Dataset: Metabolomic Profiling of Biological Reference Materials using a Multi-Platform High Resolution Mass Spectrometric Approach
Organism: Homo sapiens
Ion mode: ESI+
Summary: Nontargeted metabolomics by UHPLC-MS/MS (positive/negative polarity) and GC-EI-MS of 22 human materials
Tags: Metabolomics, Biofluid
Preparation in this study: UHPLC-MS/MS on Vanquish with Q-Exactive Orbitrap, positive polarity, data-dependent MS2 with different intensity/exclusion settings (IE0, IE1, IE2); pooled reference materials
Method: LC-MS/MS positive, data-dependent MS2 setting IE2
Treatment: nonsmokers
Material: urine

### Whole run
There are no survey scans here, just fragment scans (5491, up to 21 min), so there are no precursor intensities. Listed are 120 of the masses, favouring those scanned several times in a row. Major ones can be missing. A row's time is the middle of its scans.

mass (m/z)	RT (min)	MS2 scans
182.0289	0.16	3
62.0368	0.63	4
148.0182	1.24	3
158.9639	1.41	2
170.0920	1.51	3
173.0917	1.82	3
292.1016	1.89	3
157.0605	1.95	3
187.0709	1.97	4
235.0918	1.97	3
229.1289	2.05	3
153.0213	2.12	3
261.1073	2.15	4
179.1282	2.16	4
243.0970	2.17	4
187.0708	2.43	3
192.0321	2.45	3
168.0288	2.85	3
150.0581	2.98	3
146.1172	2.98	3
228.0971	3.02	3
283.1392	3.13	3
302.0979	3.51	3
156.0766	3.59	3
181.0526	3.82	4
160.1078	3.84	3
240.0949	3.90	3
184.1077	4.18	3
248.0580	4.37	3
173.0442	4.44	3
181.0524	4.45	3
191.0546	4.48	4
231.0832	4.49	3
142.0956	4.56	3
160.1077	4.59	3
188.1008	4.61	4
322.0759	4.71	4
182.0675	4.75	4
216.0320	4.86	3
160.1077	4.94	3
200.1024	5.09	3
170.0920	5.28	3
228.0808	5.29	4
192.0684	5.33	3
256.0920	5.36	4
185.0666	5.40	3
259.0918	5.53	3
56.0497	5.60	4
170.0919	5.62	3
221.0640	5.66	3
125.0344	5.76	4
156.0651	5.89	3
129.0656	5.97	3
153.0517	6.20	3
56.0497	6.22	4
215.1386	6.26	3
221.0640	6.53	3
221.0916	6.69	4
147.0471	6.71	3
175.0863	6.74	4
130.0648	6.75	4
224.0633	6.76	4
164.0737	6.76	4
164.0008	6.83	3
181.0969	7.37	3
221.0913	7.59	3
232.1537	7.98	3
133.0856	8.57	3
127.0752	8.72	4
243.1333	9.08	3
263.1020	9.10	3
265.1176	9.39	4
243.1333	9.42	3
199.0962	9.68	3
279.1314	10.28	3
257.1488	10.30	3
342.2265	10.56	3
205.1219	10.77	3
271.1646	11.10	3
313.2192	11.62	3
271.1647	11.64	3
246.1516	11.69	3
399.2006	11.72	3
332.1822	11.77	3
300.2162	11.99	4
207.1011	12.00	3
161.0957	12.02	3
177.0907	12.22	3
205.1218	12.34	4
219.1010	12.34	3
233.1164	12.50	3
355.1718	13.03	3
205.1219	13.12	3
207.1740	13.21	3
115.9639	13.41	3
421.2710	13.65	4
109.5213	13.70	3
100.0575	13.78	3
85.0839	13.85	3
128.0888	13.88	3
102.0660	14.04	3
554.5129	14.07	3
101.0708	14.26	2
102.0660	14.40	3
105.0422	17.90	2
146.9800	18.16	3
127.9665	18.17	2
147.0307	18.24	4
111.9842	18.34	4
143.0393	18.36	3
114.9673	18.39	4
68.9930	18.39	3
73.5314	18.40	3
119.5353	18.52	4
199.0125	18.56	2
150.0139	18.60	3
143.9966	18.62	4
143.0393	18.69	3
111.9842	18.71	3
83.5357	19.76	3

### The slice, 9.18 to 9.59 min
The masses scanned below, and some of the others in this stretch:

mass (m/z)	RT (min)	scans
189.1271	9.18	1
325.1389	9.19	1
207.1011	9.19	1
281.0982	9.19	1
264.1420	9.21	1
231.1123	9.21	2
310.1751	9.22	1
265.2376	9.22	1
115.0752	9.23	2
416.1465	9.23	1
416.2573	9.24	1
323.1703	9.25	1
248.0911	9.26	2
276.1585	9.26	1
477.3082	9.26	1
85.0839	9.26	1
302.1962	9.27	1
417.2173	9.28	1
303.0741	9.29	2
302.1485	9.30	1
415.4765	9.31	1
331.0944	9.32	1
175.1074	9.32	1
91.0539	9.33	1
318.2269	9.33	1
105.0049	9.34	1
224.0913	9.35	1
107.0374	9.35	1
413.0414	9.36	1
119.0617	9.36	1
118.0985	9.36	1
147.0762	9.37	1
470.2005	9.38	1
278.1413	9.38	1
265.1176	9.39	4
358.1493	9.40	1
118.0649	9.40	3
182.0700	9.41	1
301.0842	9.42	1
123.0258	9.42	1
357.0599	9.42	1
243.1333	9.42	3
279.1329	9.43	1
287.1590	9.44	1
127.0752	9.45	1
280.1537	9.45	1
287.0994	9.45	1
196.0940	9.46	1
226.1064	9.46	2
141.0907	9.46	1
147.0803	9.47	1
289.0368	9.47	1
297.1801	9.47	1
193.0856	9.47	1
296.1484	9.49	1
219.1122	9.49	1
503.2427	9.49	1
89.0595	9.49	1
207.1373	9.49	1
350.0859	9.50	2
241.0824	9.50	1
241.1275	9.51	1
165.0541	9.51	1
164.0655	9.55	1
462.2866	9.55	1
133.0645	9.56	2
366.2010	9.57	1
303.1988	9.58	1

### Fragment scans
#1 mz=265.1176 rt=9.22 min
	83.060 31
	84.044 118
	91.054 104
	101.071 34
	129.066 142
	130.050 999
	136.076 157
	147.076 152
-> [M+H]+, C13H16N2O4, N=C(O)CCC(N=C(O)Cc1ccccc1)C(=O)O, Phenylacetylglutamine [level 2].
Fragment ions: 83.060 C4H7N2+; 84.044 C4H6NO+; 91.054 C7H7+ benzyl/tropylium; 101.071 C4H9N2O+; 129.066 C5H9N2O2+; 130.050 C5H8NO3+ (*C(CCC(=N)O)C(=O)O); 136.076 C8H10NO+ (*N=C(O)Cc1ccccc1); 147.076 C5H11N2O3+

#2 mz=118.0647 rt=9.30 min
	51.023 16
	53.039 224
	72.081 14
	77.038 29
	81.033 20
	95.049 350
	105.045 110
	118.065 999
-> The ion is C8H8N+.

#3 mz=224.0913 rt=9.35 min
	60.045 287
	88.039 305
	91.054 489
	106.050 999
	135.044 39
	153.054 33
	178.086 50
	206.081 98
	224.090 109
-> C11H14NO4+; most likely C11H13NO4 as [M+H]+. No structure assigned. Likely class: Carboxylic acids and derivatives.
Fragment ions: 60.045 C2H6NO+; 88.039 C3H6NO2+; 91.054 C7H7+; 106.050 C3H8NO3+; 178.086 C10H12NO2+; 206.081 C11H12NO3+; 224.090 C11H14NO4+ (precursor)
Chance of each structure for C11H13NO4 [M+H]+: phenylacetylserine, O=C(Cc1ccccc1)NC(CO)C(=O)O 22%; other 78%

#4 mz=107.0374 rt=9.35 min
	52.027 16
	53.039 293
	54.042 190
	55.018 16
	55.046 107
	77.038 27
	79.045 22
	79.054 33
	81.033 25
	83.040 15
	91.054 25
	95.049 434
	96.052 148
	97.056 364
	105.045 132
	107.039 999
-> Low-mass fragments fit 77.038 C6H5+, 53.039 C4H5+. Formula: undetermined. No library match.

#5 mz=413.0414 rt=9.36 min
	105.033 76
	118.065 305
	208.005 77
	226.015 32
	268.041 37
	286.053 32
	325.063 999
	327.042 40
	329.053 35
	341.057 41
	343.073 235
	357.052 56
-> Likely iron adduct ion: FeC18H17N2O6+.

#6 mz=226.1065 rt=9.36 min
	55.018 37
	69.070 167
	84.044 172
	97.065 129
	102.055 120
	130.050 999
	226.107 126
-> The ion is C11H16NO4+. Likely class: Carboxylic acids and derivatives.
Fragment ions: 69.070 C5H9+; 84.044 C4H6NO+; 97.065 C6H9O+; 102.055 C4H8NO2+; 130.050 C5H8NO3+; 226.107 C11H16NO4+ (precursor)

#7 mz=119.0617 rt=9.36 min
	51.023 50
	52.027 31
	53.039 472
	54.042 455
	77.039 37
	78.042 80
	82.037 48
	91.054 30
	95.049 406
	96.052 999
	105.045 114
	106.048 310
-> Low-mass fragments fit 105.045 C6H5N2+. Formula: undetermined. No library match.

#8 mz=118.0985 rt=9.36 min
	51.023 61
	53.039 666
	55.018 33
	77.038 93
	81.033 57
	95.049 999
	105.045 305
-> Formula: undetermined. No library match.

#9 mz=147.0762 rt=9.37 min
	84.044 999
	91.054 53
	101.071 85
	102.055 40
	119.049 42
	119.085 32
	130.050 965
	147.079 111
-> Glutamine, C5H10N2O3, [M+H]+, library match (level 2). SMILES N=C(O)CCC(N)C(=O)O.
Fragment ions: 84.044 C4H6NO+; 101.071 C4H9N2O+; 102.055 C4H8NO2+; 130.050 C5H8NO3+

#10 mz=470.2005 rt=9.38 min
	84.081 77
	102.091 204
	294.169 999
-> Ion formula probably C22H32NO10+.
Fragment ions: 84.081 C5H10N+; 102.091 C5H12NO+; 294.169 C16H24NO4+

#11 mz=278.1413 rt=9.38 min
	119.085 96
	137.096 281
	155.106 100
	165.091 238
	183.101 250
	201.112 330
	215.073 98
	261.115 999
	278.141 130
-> The ion is C12H24NO4S+.
Fragment ions: 119.085 C9H11+; 137.096 C9H13O+; 155.106 C9H15O2+; 165.091 C10H13O2+; 183.101 C10H15O3+; 201.112 C10H17O4+; 215.073 C10H15O3S+; 261.115 C12H21O4S+; 278.141 C12H24NO4S+ (precursor)

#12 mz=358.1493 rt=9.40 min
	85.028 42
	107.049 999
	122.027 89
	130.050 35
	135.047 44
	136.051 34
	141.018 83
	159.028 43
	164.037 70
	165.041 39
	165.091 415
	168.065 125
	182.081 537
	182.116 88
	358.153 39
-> Ion formula probably C16H24NO8+. This ion alone may not settle the call.
Fragment ions: 85.028 C4H5O2+; 107.049 C7H7O+; 141.018 C6H5O4+; 159.028 C6H7O5+; 165.091 C10H13O2+; 168.065 C8H10NO3+; 182.081 C9H12NO3+; 358.153 C16H24NO8+ (precursor)

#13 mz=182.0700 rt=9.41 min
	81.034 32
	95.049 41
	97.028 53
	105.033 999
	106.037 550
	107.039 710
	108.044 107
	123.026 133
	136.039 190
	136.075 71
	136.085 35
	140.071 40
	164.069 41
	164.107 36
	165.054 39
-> Losses from the precursor: C2H5NO2 to 107.039. Low-mass fragments fit 136.075 C8H10NO+. Formula: undetermined. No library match.

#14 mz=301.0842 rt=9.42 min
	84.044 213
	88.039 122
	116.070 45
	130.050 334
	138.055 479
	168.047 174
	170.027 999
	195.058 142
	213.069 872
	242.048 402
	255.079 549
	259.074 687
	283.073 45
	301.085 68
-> C12H17N2O5S+; most likely C12H16N2O5S as [M+H]+. No structure assigned. Likely class: Carboxylic acids and derivatives.
Fragment ions: 84.044 C4H6NO+; 88.039 C3H6NO2+; 116.070 C5H10NO2+; 130.050 C5H8NO3+; 138.055 C7H8NO2+; 168.047 C8H10NOS+; 170.027 C7H8NO2S+; 195.058 C9H11N2OS+; 213.069 C9H13N2O2S+; 242.048 C10H12NO4S+; 255.079 C11H15N2O3S+; 259.074 C10H15N2O4S+; 283.073 C12H15N2O4S+; 301.085 C12H17N2O5S+ (precursor)

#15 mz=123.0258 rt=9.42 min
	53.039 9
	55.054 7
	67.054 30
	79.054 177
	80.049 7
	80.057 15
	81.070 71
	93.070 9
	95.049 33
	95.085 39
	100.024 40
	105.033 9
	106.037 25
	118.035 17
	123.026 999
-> Formula: undetermined. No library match.

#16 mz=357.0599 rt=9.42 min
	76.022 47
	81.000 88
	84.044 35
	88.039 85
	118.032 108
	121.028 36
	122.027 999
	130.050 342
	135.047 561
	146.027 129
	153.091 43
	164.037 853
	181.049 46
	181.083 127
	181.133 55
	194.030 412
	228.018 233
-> C11H21N2O5S3+; most likely C11H20N2O5S3 as [M+H]+. No structure assigned. Likely class: Carboxylic acids and derivatives.
Fragment ions: 76.022 C2H6NS+; 81.000 CH5O2S+; 88.039 C3H6NO2+; 118.032 C4H8NOS+; 122.027 C3H8NO2S+; 130.050 C5H8NO3+; 135.047 C5H11O2S+; 146.027 C5H8NO2S+; 153.091 C9H13O2+; 164.037 C5H10NO3S+; 181.049 C9H9O4+; 181.083 C6H17N2S2+; 181.133 C10H17N2O+; 194.030 C6H12NO2S2+; 228.018 C6H14NO2S3+
Chance of each structure for C11H20N2O5S3 [M+H]+: CC(=O)NC(CSC(=S)NCCCCS(C)(=O)=O)C(=O)O (in silico) 16%; other 84%

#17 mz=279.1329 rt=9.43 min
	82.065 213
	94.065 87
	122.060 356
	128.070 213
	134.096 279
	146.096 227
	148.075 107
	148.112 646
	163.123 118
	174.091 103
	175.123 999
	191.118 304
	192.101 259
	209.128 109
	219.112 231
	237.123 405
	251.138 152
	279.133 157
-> Ion formula probably C14H19N2O4+.
Fragment ions: 82.065 C5H8N+; 94.065 C6H8N+; 122.060 C7H8NO+; 128.070 C6H10NO2+; 134.096 C9H12N+; 146.096 C10H12N+; 148.075 C9H10NO+; 148.112 C10H14N+; 163.123 C10H15N2+; 174.091 C11H12NO+; 175.123 C11H15N2+; 191.118 C11H15N2O+; 192.101 C11H14NO2+; 209.128 C11H17N2O2+; 219.112 C12H15N2O2+; 237.123 C12H17N2O3+; 251.138 C13H19N2O3+; 279.133 C14H19N2O4+ (precursor)

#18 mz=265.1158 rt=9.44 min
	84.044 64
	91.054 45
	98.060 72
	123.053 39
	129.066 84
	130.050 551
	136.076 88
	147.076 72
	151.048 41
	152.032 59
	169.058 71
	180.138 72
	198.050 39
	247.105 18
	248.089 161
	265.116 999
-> C11H18N2NaO4+; most likely C11H18N2O4 as [M+Na]+. No structure assigned.
Fragment ions: 84.044 C4H6NO+; 91.054 C7H7+; 98.060 C5H8NO+; 123.053 C4H8N2NaO+; 129.066 C5H9N2O2+; 130.050 C5H8NO3+; 136.076 C8H10NO+; 147.076 C5H11N2O3+; 151.048 C5H8N2NaO2+; 152.032 C5H7NNaO3+; 169.058 C5H10N2NaO3+; 248.089 C11H15NNaO4+; 265.116 C11H18N2NaO4+ (precursor)

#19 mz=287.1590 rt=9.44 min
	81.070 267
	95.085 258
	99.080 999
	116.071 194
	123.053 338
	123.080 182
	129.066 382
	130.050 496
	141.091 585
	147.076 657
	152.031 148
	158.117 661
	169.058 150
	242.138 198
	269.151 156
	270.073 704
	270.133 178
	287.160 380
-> C13H23N2O5+; most likely C13H22N2O5 as [M+H]+. No structure assigned.
Fragment ions: 81.070 C6H9+; 95.085 C7H11+; 99.080 C6H11O+; 116.071 C5H10NO2+; 123.080 C8H11O+; 129.066 C5H9N2O2+; 130.050 C5H8NO3+; 141.091 C8H13O2+; 147.076 C5H11N2O3+; 158.117 C8H16NO2+; 242.138 C12H20NO4+; 270.133 C13H20NO5+; 287.160 C13H23N2O5+ (precursor)

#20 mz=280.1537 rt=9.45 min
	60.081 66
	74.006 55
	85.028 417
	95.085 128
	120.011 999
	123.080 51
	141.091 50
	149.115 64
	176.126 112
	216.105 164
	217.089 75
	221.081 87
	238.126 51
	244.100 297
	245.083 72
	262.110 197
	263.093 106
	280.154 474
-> Ion formula probably C15H22NO4+. Much of the strong signal is not assigned to this ion.

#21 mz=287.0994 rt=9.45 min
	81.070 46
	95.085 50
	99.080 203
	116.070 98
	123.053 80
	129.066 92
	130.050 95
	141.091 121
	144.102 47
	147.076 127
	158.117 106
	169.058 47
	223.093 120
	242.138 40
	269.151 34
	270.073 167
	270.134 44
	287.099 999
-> This mass peaks at the same time as that of scan 1, and the two masses fit one molecule, C13H16N2O4, as [M+H]+ there and [M+Na]+ here. [M+Na]+ of C13H16N2O4; best candidate, uncertain: Phenylacetylglutamine, NC(=O)CCC(NC(=O)Cc1ccccc1)C(=O)O. Likely class: Carboxylic acids and derivatives.
Fragment ions: 81.070 C6H9+; 95.085 C7H11+; 99.080 C6H11O+; 116.070 C5H10NO2+; 123.053 C4H8N2NaO+; 129.066 C5H9N2O2+; 130.050 C5H8NO3+; 141.091 C8H13O2+; 144.102 C7H14NO2+; 147.076 C5H11N2O3+; 169.058 C5H10N2NaO3+; 270.073 C13H13NNaO4+; 287.099 C13H16N2NaO4+ (precursor)
Chance of each structure for C13H16N2O4 [M+Na]+: Phenylacetylglutamine, NC(=O)CCC(NC(=O)Cc1ccccc1)C(=O)O 62%; other 38%

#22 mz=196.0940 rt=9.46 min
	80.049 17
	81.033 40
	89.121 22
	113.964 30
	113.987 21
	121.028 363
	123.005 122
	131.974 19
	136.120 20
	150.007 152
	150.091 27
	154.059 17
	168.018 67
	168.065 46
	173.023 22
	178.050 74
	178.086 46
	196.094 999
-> The ion is C8H15NNaO3+. This ion alone may not settle the call.

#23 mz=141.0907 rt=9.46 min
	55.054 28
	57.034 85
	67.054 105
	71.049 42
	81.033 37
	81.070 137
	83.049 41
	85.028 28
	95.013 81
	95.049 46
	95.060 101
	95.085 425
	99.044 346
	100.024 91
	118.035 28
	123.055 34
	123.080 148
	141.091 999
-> The ion is C8H13O2+.
Fragment ions: 55.054 C4H7+; 57.034 C3H5O+; 67.054 C5H7+; 71.049 C4H7O+; 81.033 C5H5O+; 81.070 C6H9+; 83.049 C5H7O+; 85.028 C4H5O2+; 95.049 C6H7O+; 95.085 C7H11+; 99.044 C5H7O2+; 123.080 C8H11O+; 141.091 C8H13O2+ (precursor)

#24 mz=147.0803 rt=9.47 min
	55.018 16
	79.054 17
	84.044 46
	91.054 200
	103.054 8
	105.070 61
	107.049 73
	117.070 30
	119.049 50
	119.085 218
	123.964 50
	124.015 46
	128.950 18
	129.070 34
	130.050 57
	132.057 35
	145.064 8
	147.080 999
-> The ion is C10H11O+.
Fragment ions: 55.018 C3H3O+; 79.054 C6H7+; 91.054 C7H7+; 105.070 C8H9+; 107.049 C7H7O+; 117.070 C9H9+; 119.049 C8H7O+; 119.085 C9H11+; 129.070 C10H9+; 132.057 C9H8O+•; 147.080 C10H11O+ (precursor)

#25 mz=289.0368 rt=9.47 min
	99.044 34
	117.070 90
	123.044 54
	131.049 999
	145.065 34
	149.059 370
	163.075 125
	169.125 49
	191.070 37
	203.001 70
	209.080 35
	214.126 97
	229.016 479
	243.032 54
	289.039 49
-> C11H13O7S+; most likely C11H12O7S as [M+H]+. No structure assigned.
Fragment ions: 117.070 C9H9+; 123.044 C7H7O2+; 131.049 C9H7O+; 149.059 C9H9O2+; 163.075 C10H11O2+; 203.001 C7H7O5S+; 229.016 C9H9O5S+; 243.032 C10H11O5S+; 289.039 C11H13O7S+ (precursor)
Chance of each structure: O=C1CCC(Cc2ccc(O)c(OS(=O)(=O)O)c2)O1 as [M+H]+ 5%; O=C1CCC(Cc2ccc(OS(=O)(=O)O)c(O)c2)O1 as [M+H]+ 3%; 4-hydroxy-5-(4-hydroxy-3-sulfooxyphenyl)pentanoic acid, O=C(O)CCC(O)Cc1ccc(O)c(OS(=O)(=O)O)c1 as [M+H-H2O]+ 3%; other 89%

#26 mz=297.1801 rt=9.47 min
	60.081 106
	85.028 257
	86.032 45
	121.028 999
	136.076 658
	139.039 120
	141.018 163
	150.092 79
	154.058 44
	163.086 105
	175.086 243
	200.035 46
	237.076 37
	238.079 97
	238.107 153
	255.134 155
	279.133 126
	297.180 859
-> Ion formula probably C15H25N2O4+. This ion alone may not settle the call.
Fragment ions: 60.081 C3H10N+; 85.028 C4H5O2+; 121.028 C7H5O2+; 136.076 C8H10NO+; 139.039 C7H7O3+; 141.018 C6H5O4+; 150.092 C9H12NO+; 163.086 C9H11N2O+; 238.107 C12H16NO4+; 255.134 C12H19N2O4+; 297.180 C15H25N2O4+ (precursor)

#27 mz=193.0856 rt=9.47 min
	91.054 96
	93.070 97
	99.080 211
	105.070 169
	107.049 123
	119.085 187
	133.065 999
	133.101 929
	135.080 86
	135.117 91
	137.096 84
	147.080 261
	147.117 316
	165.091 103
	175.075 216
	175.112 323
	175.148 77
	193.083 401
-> The ion is C11H13O3+.
Fragment ions: 91.054 C7H7+; 93.070 C7H9+; 105.070 C8H9+; 107.049 C7H7O+; 119.085 C9H11+; 133.065 C9H9O+; 135.080 C9H11O+; 137.096 C9H13O+; 147.080 C10H11O+; 165.091 C10H13O2+; 175.075 C11H11O2+

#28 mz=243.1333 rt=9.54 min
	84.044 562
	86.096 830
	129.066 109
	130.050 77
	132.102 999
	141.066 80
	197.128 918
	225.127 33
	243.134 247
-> C11H19N2O4+; most likely C11H18N2O4 as [M+H]+. No structure assigned.
Fragment ions: 84.044 C4H6NO+; 86.096 C5H12N+; 129.066 C5H9N2O2+; 130.050 C5H8NO3+; 132.102 C6H14NO2+; 141.066 C6H9N2O2+; 197.128 C10H17N2O2+; 243.134 C11H19N2O4+ (precursor)
Chance of each structure for C11H18N2O4 [M+H]+: 3-(5-butan-2-yl-3,6-dioxopiperazin-2-yl)propanoic acid, CCC(C)C1NC(=O)C(CCC(=O)O)NC1=O 5%; PyroglutamylIsoleucine, CCC(C)C(NC(=O)C1CCC(=O)N1)C(=O)O 5%; Pyroglutamylleucine, CC(C)CC(NC(=O)C1CCC(=O)N1)C(=O)O 5%; other 85%

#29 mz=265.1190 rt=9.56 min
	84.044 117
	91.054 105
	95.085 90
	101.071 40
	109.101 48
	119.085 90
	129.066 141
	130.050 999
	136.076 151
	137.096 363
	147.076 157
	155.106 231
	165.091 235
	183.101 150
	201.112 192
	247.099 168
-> C13H17N2O4+ fits the precursor's mass; [M+H]+ of C13H16N2O4. Structure not assigned.
Fragment ions: 84.044 C4H6NO+; 91.054 C7H7+; 95.085 C7H11+; 109.101 C8H13+; 119.085 C9H11+; 129.066 C5H9N2O2+; 130.050 C5H8NO3+; 136.076 C8H10NO+; 137.096 C9H13O+; 147.076 C5H11N2O3+; 155.106 C9H15O2+; 165.091 C10H13O2+; 183.101 C10H15O3+

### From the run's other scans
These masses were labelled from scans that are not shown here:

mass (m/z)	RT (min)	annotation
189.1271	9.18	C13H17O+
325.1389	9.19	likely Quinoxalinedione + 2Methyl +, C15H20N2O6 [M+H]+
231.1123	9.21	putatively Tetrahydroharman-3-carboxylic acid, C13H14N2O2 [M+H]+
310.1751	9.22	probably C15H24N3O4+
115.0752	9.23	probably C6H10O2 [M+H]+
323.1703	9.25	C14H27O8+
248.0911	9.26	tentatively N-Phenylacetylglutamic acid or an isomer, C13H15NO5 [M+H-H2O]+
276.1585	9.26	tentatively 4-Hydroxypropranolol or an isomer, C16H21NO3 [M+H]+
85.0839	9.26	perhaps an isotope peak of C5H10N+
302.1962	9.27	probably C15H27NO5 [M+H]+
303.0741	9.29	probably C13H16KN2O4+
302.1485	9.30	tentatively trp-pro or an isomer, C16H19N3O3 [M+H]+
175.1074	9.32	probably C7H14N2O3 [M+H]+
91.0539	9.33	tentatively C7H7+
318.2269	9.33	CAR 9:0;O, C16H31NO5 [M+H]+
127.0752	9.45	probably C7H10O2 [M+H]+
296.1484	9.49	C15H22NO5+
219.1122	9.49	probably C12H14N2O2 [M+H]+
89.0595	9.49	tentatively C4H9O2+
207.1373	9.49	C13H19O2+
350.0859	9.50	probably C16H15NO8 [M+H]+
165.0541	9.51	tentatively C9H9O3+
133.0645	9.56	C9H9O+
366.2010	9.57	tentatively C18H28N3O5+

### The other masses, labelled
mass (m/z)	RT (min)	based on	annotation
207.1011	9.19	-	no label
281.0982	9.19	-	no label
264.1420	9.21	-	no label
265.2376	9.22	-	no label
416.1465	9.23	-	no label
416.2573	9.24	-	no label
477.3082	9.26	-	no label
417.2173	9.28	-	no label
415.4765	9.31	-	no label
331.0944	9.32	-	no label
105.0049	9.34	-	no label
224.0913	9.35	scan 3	probably C11H13NO4 [M+H]+
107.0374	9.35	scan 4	no label
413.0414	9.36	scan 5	probably an iron adduct ion
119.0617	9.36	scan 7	no label
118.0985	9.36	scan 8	no label
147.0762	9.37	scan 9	putatively Glutamine, C5H10N2O3 [M+H]+
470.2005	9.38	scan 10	tentatively C22H32NO10+
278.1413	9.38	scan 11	C12H24NO4S+
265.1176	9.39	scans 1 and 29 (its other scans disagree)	putatively Phenylacetylglutamine, C13H16N2O4 [M+H]+
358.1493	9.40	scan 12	tentatively C16H24NO8+
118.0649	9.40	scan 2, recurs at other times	probably C8H8N+ (perhaps background, or a peak's tail)
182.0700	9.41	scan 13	no label
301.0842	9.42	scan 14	probably C12H16N2O5S [M+H]+
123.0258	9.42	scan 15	no label
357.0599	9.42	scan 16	probably C11H20N2O5S3 [M+H]+
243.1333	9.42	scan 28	probably C11H18N2O4 [M+H]+
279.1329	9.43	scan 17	tentatively C14H19N2O4+
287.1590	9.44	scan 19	probably C13H22N2O5 [M+H]+
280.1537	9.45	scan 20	tentatively C15H22NO4+ (the spectrum may be mixed)
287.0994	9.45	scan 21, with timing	probably [M+Na]+ of the molecule that gives 265.1176 (putatively Phenylacetylglutamine)
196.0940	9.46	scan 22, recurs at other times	probably C8H15NNaO3+ (perhaps background, or a peak's tail)
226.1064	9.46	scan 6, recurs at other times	C11H16NO4+ (perhaps background, or a peak's tail)
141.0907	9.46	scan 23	C8H13O2+
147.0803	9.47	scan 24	C10H11O+
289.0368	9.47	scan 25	probably C11H12O7S [M+H]+
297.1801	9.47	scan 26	tentatively C15H25N2O4+
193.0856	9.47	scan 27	C11H13O3+
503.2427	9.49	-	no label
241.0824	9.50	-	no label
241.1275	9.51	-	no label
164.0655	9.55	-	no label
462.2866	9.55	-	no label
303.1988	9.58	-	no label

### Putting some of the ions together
- At 9.39 min, 2 masses probably come from one molecule, putatively Phenylacetylglutamine (C13H16N2O4): 265.1176 [M+H]+ and 287.0994 [M+Na]+.